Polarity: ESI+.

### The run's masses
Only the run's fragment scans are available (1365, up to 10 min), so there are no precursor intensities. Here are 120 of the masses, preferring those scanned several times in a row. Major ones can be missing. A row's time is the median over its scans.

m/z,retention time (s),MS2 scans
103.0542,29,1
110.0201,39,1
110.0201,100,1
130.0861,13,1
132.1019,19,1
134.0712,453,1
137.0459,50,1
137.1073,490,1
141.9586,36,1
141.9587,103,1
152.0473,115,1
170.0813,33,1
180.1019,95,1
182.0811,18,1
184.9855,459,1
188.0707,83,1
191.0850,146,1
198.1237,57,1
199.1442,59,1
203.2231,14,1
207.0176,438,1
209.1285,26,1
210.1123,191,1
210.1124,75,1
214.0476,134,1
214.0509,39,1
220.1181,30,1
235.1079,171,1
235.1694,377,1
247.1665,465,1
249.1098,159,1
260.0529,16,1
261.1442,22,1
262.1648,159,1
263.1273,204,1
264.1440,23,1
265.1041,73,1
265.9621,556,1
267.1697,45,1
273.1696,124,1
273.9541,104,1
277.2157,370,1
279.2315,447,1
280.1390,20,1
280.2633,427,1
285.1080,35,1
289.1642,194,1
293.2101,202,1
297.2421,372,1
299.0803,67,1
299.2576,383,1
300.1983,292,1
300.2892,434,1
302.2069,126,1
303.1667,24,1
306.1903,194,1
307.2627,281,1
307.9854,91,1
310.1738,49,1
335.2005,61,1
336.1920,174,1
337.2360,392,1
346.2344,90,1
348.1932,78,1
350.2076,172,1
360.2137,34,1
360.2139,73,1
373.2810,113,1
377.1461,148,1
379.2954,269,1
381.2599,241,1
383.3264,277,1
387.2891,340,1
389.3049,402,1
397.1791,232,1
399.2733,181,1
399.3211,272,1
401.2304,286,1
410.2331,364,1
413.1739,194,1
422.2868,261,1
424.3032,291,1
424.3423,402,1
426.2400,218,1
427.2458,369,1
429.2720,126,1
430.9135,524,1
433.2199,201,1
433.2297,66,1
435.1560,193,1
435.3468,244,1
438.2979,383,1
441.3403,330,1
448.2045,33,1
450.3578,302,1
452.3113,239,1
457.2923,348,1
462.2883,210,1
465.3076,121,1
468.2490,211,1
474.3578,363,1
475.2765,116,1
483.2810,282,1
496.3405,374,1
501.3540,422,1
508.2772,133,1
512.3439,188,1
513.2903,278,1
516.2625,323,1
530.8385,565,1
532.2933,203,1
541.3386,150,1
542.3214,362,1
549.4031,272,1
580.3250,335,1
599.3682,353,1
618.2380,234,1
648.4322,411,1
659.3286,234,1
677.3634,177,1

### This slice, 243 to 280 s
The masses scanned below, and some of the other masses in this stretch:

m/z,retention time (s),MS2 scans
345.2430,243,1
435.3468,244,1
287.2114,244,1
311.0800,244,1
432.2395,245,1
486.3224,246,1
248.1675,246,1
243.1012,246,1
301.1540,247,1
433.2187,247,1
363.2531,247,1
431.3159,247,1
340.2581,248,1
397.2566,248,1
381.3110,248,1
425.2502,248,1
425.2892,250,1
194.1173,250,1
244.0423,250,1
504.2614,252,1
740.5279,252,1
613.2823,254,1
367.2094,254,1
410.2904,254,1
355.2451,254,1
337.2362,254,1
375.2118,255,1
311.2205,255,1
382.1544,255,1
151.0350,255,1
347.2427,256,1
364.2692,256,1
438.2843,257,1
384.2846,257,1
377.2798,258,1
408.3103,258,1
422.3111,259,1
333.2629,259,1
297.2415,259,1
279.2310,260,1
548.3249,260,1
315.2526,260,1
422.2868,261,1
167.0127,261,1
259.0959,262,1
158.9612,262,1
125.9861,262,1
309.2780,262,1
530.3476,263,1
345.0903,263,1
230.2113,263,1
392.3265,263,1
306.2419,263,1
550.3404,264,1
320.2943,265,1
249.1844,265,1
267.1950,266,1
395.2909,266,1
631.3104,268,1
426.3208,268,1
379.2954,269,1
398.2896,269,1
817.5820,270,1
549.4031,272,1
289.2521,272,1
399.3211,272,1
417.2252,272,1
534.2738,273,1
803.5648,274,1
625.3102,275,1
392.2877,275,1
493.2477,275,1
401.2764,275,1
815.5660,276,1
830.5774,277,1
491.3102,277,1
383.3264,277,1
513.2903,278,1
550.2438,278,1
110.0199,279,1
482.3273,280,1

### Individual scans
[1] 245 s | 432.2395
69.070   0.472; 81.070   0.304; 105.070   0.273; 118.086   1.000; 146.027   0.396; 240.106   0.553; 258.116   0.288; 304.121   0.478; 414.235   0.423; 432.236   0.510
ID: Low-mass fragments fit 118.086 C5H12NO2+, 105.070 C8H9+, 81.070 C6H9+, 69.070 C5H9+. Formula candidates: C21H38NO6S+, score 0.21. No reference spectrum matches.

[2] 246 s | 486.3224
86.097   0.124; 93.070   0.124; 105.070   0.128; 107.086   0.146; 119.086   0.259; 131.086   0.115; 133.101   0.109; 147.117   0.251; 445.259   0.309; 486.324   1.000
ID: Low-mass fragments fit 147.117 C11H15+, 133.101 C10H13+, 131.086 C10H11+, 119.086 C9H11+, 107.086 C8H11+, 105.070 C8H9+, 93.070 C7H9+, 86.097 C5H12N+. No formula scored well. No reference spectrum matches.

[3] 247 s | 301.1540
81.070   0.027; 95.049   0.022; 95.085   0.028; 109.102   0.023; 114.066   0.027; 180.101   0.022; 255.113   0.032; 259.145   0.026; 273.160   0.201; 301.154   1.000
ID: Best ion formula, uncertain: C17H21N2O3+.
Peak assignments:
m/z 301.154 precursor
m/z 273.160 C16H21N2O2+ loss of CO
m/z 259.145 C15H19N2O2+ loss of C2H2O
m/z 255.113 C15H15N2O2+ loss of C2H6O
m/z 180.101 C10H14NO2+
m/z 109.102 C8H13+
m/z 95.085 C7H11+
m/z 95.049 C6H7O+
m/z 81.070 C6H9+

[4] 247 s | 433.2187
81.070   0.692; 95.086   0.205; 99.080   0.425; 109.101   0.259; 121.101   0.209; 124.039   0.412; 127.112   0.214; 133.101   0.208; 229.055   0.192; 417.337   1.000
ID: Low-mass fragments fit 133.101 C10H13+, 124.039 C6H6NO2+, 121.101 C9H13+, 109.101 C8H13+, 95.086 C7H11+, 81.070 C6H9+. No formula scored well. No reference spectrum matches.

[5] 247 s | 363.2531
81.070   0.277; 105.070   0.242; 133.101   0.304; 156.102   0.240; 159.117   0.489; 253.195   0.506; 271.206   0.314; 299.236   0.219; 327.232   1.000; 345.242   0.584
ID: Ion C22H35O4+, likely [M+H]+ of C22H34O4; structure open. Class: Steroids and steroid derivatives.
Structure candidates, most likely first:
Dinorhyocholic acid, CC(C(=O)O)C1CCC2C3C(O)C(O)C4CC(O)CCC4(C)C3CCC12C as [M+H-H2O]+ 0.12
CC1C(=O)OC2CC3C4CCC5CC(O)C(O)CC5(C)C4CCC3(C)C21 as [M+H]+ 0.09
CC(C(=O)O)C1CCC2C3CCC4CC(O)CCC4(C)C3C(=O)CC12C as [M+H]+ 0.08
Dinoravicholic acid, CC(C(=O)O)C1C(O)CC2C3C(O)CC4CC(O)CCC4(C)C3CCC21C as [M+H-H2O]+ 0.07
none of these 0.64
Peak assignments:
m/z 345.242 C22H33O3+ loss of H2O
m/z 327.232 C22H31O2+ loss of 2 H2O
m/z 299.236 C21H31O+ loss of CH2O2 + H2O
m/z 271.206 C19H27O+ loss of C3H8O3
m/z 253.195 C19H25+
m/z 159.117 C12H15+
m/z 133.101 C10H13+
m/z 105.070 C8H9+
m/z 81.070 C6H9+

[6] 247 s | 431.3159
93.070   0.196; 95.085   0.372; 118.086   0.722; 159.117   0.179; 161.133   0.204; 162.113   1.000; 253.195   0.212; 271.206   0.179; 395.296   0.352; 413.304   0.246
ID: Composition C27H43O4+; not identified further.
Peak assignments:
m/z 413.304 C27H41O3+ loss of H2O
m/z 395.296 C27H39O2+ loss of 2 H2O
m/z 271.206 C19H27O+
m/z 253.195 C19H25+
m/z 161.133 C12H17+
m/z 159.117 C12H15+
m/z 95.085 C7H11+
m/z 93.070 C7H9+

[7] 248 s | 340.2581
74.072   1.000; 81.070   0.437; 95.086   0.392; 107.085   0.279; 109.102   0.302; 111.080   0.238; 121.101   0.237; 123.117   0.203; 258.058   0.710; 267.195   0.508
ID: Low-mass fragments fit 123.117 C9H15+, 121.101 C9H13+, 109.102 C8H13+, 107.085 C8H11+, 95.086 C7H11+, 81.070 C6H9+, 74.072 C2H8N3+. No formula scored well. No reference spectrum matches.

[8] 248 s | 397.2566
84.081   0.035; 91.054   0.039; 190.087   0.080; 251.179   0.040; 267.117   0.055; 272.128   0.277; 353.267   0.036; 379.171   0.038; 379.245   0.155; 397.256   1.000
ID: Mass differences fit H2O to 379.245, CO2 to 353.267. Low-mass fragments fit 91.054 C7H7+, 84.081 C5H10N+. No formula scored well. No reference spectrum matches.

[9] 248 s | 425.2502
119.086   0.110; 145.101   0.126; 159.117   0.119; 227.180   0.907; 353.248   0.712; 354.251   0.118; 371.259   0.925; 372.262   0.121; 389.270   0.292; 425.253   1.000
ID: Low-mass fragments fit 159.117 C12H15+, 145.101 C11H13+, 119.086 C9H11+. No formula scored well. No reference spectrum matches.

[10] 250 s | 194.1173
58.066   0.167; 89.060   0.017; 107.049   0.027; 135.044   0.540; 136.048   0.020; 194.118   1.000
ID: [M]+ of C11H16NO2; best candidate, uncertain: (4-carboxyphenyl)methyl-trimethylazanium, C[N+](C)(C)Cc1ccc(C(=O)O)cc1.
Structure candidates for C11H16NO2 [M]+, most likely first:
(4-carboxyphenyl)methyl-trimethylazanium, C[N+](C)(C)Cc1ccc(C(=O)O)cc1 0.58
(3-carboxyphenyl)methyl-trimethylazanium, C[N+](C)(C)Cc1cccc(C(=O)O)c1 0.06
none of these 0.36
Peak assignments:
m/z 194.118 precursor
m/z 135.044 C8H7O2+ loss of C3H9N
m/z 107.049 C7H7O+ loss of C4H9NO
m/z 58.066 C3H8N+

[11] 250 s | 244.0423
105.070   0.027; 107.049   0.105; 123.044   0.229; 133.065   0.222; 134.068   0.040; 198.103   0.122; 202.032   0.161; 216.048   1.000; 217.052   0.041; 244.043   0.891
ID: Best ion formula, uncertain: C13H10NO2S+.
Peak assignments:
m/z 244.043 precursor
m/z 216.048 C12H10NOS+ loss of CO
m/z 202.032 C11H8NOS+ loss of C2H2O
m/z 123.044 C7H7O2+
m/z 107.049 C7H7O+

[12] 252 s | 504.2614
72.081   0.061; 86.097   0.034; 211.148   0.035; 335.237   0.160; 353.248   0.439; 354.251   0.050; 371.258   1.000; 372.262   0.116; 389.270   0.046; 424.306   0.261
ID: Best ion formula, uncertain: C24H42NO8S+.

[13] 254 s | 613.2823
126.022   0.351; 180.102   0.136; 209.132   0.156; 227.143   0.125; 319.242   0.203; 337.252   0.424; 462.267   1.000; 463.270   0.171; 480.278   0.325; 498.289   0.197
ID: Tentatively 3-Sulfocholyltaurine, CC(CCC(=O)NCCS(=O)(=O)O)C1CCC2C3C(O)CC4CC(OS(=O)(=O)O)CCC4(C)C3CC(O)C12C or a related isomer (C26H45NO10S2, [M+NH4]+). Class: Steroids and steroid derivatives.
Structure candidates for C26H45NO10S2 [M+NH4]+, most likely first:
3-Sulfocholyltaurine, CC(CCC(=O)NCCS(=O)(=O)O)C1CCC2C3C(O)CC4CC(OS(=O)(=O)O)CCC4(C)C3CC(O)C12C 0.28
CC(CCC(=O)NCCS(=O)(=O)O)C1CCC2C3C(OS(=O)(=O)O)CC4CC(O)CCC4(C)C3CC(O)C12C 0.14
CC(CCC(=O)NCCS(=O)(=O)O)C1CCC2C3C(O)CC4CC(O)CCC4(C)C3CC(OS(=O)(=O)O)C12C (in silico) 0.03
none of these 0.55
Peak assignments:
m/z 227.143 C16H19O+
m/z 180.102 C10H14NO2+
m/z 126.022 C2H8NO3S+

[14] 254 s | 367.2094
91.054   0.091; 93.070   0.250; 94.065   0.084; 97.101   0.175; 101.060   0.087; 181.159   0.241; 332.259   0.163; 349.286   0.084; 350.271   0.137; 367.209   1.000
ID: Low-mass fragments fit 97.101 C7H13+, 94.065 C6H8N+, 93.070 C7H9+, 91.054 C7H7+. No formula scored well. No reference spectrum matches.

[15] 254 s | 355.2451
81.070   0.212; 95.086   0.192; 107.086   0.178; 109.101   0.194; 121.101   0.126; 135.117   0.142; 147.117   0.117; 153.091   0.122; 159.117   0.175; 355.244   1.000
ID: Low-mass fragments fit 159.117 C12H15+, 147.117 C11H15+, 135.117 C10H15+, 121.101 C9H13+, 109.101 C8H13+, 107.086 C8H11+, 95.086 C7H11+, 81.070 C6H9+. No formula scored well. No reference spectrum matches.

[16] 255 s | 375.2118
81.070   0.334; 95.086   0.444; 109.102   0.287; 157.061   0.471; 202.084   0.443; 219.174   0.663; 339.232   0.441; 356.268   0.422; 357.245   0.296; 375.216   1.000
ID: Low-mass fragments fit 157.061 C6H9N2O3+, 109.102 C8H13+, 95.086 C7H11+, 81.070 C6H9+. No formula scored well. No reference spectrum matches.

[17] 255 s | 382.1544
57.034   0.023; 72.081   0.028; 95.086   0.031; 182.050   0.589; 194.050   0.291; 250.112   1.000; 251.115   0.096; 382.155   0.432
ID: Likely CSc1nc(NCC=C(C)C)c2ncn(C3OC(CO)C(O)C3O)c2n1 (C16H23N5O4S, [M+H]+). Class: Purine nucleosides.
Structure candidates for C16H23N5O4S [M+H]+, most likely first:
CSc1nc(NCC=C(C)C)c2ncn(C3OC(CO)C(O)C3O)c2n1 0.74
none of these 0.26
Peak assignments:
m/z 382.155 precursor
m/z 250.112 C11H16N5S+ (*n1cnc2c(NCC=C(C)C)nc(SC)nc21)
m/z 194.050 C7H8N5S+
m/z 182.050 C6H8N5S+

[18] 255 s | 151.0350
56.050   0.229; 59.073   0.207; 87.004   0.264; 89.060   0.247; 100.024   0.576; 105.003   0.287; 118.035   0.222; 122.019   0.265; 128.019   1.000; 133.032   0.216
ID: No formula scored well. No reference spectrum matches.

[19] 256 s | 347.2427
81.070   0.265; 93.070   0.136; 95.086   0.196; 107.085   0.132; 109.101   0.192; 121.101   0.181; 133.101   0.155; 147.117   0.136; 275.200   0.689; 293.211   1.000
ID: Ion C18H35O6+, likely [M+H]+ of C18H34O6; structure open. Class: Fatty Acyls.
Peak assignments:
m/z 293.211 C18H29O3+ loss of 3 H2O
m/z 275.200 C18H27O2+
m/z 147.117 C11H15+
m/z 133.101 C10H13+
m/z 121.101 C9H13+
m/z 109.101 C8H13+
m/z 107.085 C8H11+
m/z 95.086 C7H11+
m/z 93.070 C7H9+
m/z 81.070 C6H9+

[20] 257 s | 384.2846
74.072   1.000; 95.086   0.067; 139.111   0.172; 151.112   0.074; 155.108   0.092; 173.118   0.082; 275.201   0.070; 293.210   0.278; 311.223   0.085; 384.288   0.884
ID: Best ion formula, uncertain: C20H38N3O4+.
Peak assignments:
m/z 384.288 precursor
m/z 311.223 C18H31O4+ loss of C2H7N3
m/z 275.201 C18H27O2+
m/z 173.118 C9H17O3+
m/z 155.108 C9H15O2+
m/z 151.112 C10H15O+
m/z 139.111 C9H15O+
m/z 95.086 C7H11+

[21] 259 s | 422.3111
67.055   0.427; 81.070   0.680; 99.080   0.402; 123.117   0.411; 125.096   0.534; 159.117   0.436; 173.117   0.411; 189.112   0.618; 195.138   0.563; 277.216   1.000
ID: Probably MG 18:1;O3, C21H40O7, as [M+NH4]+.
Peak assignments:
m/z 277.216 C18H29O2+
m/z 195.138 C12H19O2+
m/z 189.112 C9H17O4+
m/z 173.117 C9H17O3+
m/z 159.117 C12H15+
m/z 125.096 C8H13O+
m/z 123.117 C9H15+
m/z 99.080 C6H11O+
m/z 81.070 C6H9+
m/z 67.055 C5H7+

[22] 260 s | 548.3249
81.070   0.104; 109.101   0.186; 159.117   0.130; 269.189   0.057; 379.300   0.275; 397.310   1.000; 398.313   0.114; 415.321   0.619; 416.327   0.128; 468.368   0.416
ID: Best ion formula, uncertain: C27H50NO8S+.

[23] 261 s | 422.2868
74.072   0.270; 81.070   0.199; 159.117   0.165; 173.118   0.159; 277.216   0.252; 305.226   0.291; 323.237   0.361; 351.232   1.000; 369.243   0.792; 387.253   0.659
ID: Tentatively 3a-7,12-diketo-cholanic-acid, CC(CCC(=O)O)C1CCC2C3C(=O)CC4CC(O)CCC4(C)C3CC(=O)C12C or a related isomer (C24H36O5, [M+NH4]+). Class: Steroids and steroid derivatives.
Structure candidates for C24H36O5 [M+NH4]+, most likely first:
3a-7,12-diketo-cholanic-acid, CC(CCC(=O)O)C1CCC2C3C(=O)CC4CC(O)CCC4(C)C3CC(=O)C12C 0.31
3alpha-Hydroxy-1,7-dioxo-5beta-cholan-24-oic Acid, CC(CCC(=O)O)C1CCC2C3C(=O)CC4CC(O)CC(=O)C4(C)C3CCC12C 0.05
CC(CCC(=O)O)C1CCC2C3CC(=O)C4CC(=O)CCC4(C)C3CC(O)C12C 0.03
none of these 0.61
Peak assignments:
m/z 387.253 C24H35O4+ loss of H2O + NH3
m/z 369.243 C24H33O3+ loss of 2 H2O + NH3
m/z 351.232 C24H31O2+
m/z 323.237 C23H31O+
m/z 305.226 C23H29+
m/z 277.216 C18H29O2+
m/z 173.118 C9H17O3+
m/z 159.117 C12H15+
m/z 81.070 C6H9+

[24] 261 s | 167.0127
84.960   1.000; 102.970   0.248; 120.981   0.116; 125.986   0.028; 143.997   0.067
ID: Reads as inorganic or metal-containing ion.

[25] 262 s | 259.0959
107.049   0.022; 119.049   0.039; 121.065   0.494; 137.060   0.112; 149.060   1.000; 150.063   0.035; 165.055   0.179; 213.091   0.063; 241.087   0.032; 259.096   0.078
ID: [M+H]+ of C15H14O4; best candidate, uncertain: O-Desmethylangolensin, CC(C(=O)c1ccc(O)cc1O)c1ccc(O)cc1. Class: Stilbenes.
Structure candidates for C15H14O4 [M+H]+, most likely first:
O-Desmethylangolensin, CC(C(=O)c1ccc(O)cc1O)c1ccc(O)cc1 0.54
none of these 0.46
Peak assignments:
m/z 259.096 precursor
m/z 213.091 C14H13O2+ loss of CH2O2
m/z 165.055 C9H9O3+ loss of C6H6O
m/z 149.060 C9H9O2+
m/z 137.060 C8H9O2+
m/z 121.065 C8H9O+

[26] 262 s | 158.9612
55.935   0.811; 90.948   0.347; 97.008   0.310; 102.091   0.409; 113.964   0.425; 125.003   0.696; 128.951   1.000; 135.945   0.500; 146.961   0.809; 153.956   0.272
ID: Reads as inorganic or metal-containing ion.

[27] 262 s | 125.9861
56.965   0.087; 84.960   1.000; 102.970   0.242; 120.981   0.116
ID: Reads as calcium adduct ion (CaC3H4NO2+).

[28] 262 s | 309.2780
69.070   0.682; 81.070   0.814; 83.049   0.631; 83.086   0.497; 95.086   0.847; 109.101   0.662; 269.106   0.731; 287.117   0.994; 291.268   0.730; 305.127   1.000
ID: Composition C20H37O2+; not identified further.
Peak assignments:
m/z 291.268 C20H35O+ loss of H2O
m/z 109.101 C8H13+
m/z 95.086 C7H11+
m/z 83.086 C6H11+
m/z 83.049 C5H7O+
m/z 81.070 C6H9+
m/z 69.070 C5H9+

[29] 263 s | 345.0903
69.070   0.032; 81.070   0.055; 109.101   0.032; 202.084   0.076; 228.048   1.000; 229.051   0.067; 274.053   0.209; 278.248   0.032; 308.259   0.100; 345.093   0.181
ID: Ion C17H17N2O4S+, likely [M+H]+ of C17H16N2O4S; structure open. This scan alone may not settle the call.
Peak assignments:
m/z 345.093 precursor
m/z 274.053 C14H12NO3S+ loss of C3H5NO
m/z 228.048 C13H10NOS+
m/z 81.070 C6H9+

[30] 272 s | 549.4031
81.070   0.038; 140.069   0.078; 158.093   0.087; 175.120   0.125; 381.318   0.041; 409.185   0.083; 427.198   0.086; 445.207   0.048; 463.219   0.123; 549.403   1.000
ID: Likely Arg-UDCA, CC(CCC(=O)NC(CCCNC(=N)N)C(=O)O)C1CCC2C3C(O)CC4CC(O)CCC4(C)C3CCC12C or a close isomer (C30H52N4O5, [M+H]+). This scan alone may not settle the call.
Peak assignments:
m/z 549.403 precursor
m/z 175.120 C6H15N4O2+
m/z 140.069 C5H8N4O+•
m/z 81.070 C6H9+

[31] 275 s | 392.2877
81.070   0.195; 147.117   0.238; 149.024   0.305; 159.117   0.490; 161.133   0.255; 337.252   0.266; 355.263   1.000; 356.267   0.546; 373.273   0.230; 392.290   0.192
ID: Likely cholic acid, CC(CCC(=O)O)C1CCC2C3C(O)CC4CC(O)CCC4(C)C3CC(O)C12C or a close isomer (C24H40O5, [M+H-H2O]+). Class: Steroids and steroid derivatives. The selected precursor is its M+1 isotope peak.

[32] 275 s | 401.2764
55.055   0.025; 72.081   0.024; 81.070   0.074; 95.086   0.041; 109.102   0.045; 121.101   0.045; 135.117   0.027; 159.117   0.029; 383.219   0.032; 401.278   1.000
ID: Best ion formula, uncertain: C22H38N2NaO3+. This ion alone may not settle the call.
Peak assignments:
m/z 401.278 precursor
m/z 159.117 C12H15+
m/z 135.117 C10H15+
m/z 121.101 C9H13+
m/z 109.102 C8H13+
m/z 95.086 C7H11+
m/z 81.070 C6H9+
m/z 72.081 C4H10N+
m/z 55.055 C4H7+

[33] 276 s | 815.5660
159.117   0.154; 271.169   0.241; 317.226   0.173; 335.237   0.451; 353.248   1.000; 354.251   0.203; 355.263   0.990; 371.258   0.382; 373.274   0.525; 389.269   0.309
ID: Low-mass fragments fit 159.117 C12H15+. No formula scored well. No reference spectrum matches.

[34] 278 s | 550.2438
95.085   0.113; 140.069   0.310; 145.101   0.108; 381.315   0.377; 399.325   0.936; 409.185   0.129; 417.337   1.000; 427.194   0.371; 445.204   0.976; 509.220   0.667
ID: Low-mass fragments fit 145.101 C11H13+, 95.085 C7H11+. No formula scored well. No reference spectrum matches.

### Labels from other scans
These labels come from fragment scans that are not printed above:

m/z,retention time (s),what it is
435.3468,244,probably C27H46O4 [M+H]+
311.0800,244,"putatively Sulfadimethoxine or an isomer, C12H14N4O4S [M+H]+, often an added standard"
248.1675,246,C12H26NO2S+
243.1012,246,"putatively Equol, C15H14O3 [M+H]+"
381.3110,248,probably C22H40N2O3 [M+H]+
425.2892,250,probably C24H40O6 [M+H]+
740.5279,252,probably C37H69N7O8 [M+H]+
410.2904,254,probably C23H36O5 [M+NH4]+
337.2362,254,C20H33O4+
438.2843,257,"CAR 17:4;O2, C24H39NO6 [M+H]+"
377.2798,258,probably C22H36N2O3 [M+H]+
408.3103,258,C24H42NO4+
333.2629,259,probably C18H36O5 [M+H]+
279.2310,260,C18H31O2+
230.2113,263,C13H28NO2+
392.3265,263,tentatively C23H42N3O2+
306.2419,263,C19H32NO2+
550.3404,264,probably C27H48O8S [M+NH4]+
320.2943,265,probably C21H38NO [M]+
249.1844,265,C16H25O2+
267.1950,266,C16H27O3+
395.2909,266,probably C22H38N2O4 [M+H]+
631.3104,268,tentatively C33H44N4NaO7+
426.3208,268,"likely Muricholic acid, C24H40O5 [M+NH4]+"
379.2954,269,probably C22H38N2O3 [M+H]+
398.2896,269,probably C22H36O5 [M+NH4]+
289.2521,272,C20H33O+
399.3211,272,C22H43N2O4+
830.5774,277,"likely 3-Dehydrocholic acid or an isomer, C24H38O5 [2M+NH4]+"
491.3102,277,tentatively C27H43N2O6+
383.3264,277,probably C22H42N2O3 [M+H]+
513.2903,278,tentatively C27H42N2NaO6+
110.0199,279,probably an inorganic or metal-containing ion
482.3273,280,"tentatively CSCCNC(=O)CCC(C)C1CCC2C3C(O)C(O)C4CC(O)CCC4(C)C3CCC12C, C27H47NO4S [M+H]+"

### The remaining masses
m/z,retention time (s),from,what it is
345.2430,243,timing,probably [M+H-H2O]+ of the molecule that gives 363.2531 (C22H34O4)
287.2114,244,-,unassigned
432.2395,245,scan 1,unassigned
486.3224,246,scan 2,unassigned
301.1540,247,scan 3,tentatively C17H21N2O3+
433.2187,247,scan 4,unassigned
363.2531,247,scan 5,probably C22H34O4 [M+H]+
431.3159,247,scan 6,C27H43O4+
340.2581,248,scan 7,unassigned
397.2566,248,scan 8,unassigned
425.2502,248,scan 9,unassigned
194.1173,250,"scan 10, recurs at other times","tentatively (4-carboxyphenyl)methyl-trimethylazanium, C11H16NO2 [M]+, usually a lab contaminant (perhaps background, or a peak's tail)"
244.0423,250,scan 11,tentatively C13H10NO2S+
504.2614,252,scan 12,tentatively C24H42NO8S+
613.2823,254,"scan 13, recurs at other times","tentatively 3-Sulfocholyltaurine or an isomer, C26H45NO10S2 [M+NH4]+ (perhaps background, or a peak's tail)"
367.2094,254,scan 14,unassigned
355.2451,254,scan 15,unassigned
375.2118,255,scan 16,unassigned
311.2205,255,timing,probably [M+H-2H2O]+ of the molecule that gives 347.2427 (C18H34O6)
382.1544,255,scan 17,"likely CSc1nc(NCC=C(C)C)c2ncn(C3OC(CO)C(O)C3O)c2n1, C16H23N5O4S [M+H]+"
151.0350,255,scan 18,unassigned
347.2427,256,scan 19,probably C18H34O6 [M+H]+
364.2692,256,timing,probably [M+NH4]+ of the molecule that gives 347.2427 (C18H34O6)
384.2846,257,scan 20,tentatively C20H38N3O4+
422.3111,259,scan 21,"likely MG 18:1;O3, C21H40O7 [M+NH4]+"
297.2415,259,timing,probably [M+H-2H2O]+ of the molecule that gives 333.2629 (C18H36O5)
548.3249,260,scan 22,tentatively C27H50NO8S+
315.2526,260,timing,probably [M+H-H2O]+ of the molecule that gives 333.2629 (C18H36O5)
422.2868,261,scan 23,"tentatively 3a-7,12-diketo-cholanic-acid or an isomer, C24H36O5 [M+NH4]+"
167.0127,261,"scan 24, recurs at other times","probably an inorganic or metal-containing ion (perhaps background, or a peak's tail)"
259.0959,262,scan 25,"tentatively O-Desmethylangolensin, C15H14O4 [M+H]+"
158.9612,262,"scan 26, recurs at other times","probably an inorganic or metal-containing ion (perhaps background, or a peak's tail)"
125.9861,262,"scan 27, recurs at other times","probably a calcium adduct ion (perhaps background, or a peak's tail)"
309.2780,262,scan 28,C20H37O2+
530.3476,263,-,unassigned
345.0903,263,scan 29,probably C17H16N2O4S [M+H]+
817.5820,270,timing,probably [2M+H]+ of the molecule that gives 426.3208 (likely Muricholic acid)
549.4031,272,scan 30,"likely Arg-UDCA or an isomer, C30H52N4O5 [M+H]+"
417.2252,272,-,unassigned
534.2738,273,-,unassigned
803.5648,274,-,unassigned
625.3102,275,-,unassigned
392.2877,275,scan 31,perhaps an isotope peak of C24H39O4+
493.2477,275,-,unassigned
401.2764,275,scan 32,tentatively C22H38N2NaO3+
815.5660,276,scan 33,unassigned
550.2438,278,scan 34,unassigned

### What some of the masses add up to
- At 247 s, 2 masses probably come from one molecule, C22H34O4: 363.2531 [M+H]+ and 345.2430 [M+H-H2O]+.
- At 256 s, 3 masses probably come from one molecule, C18H34O6: 347.2427 [M+H]+, 364.2692 [M+NH4]+ and 311.2205 [M+H-2H2O]+.
- At 259 s, 3 masses probably come from one molecule, C18H36O5: 333.2629 [M+H]+, 315.2526 [M+H-H2O]+ and 297.2415 [M+H-2H2O]+.
- At 268 s, 2 masses probably come from one molecule, likely Muricholic acid (C24H40O5): 426.3208 [M+NH4]+ and 817.5820 [2M+H]+.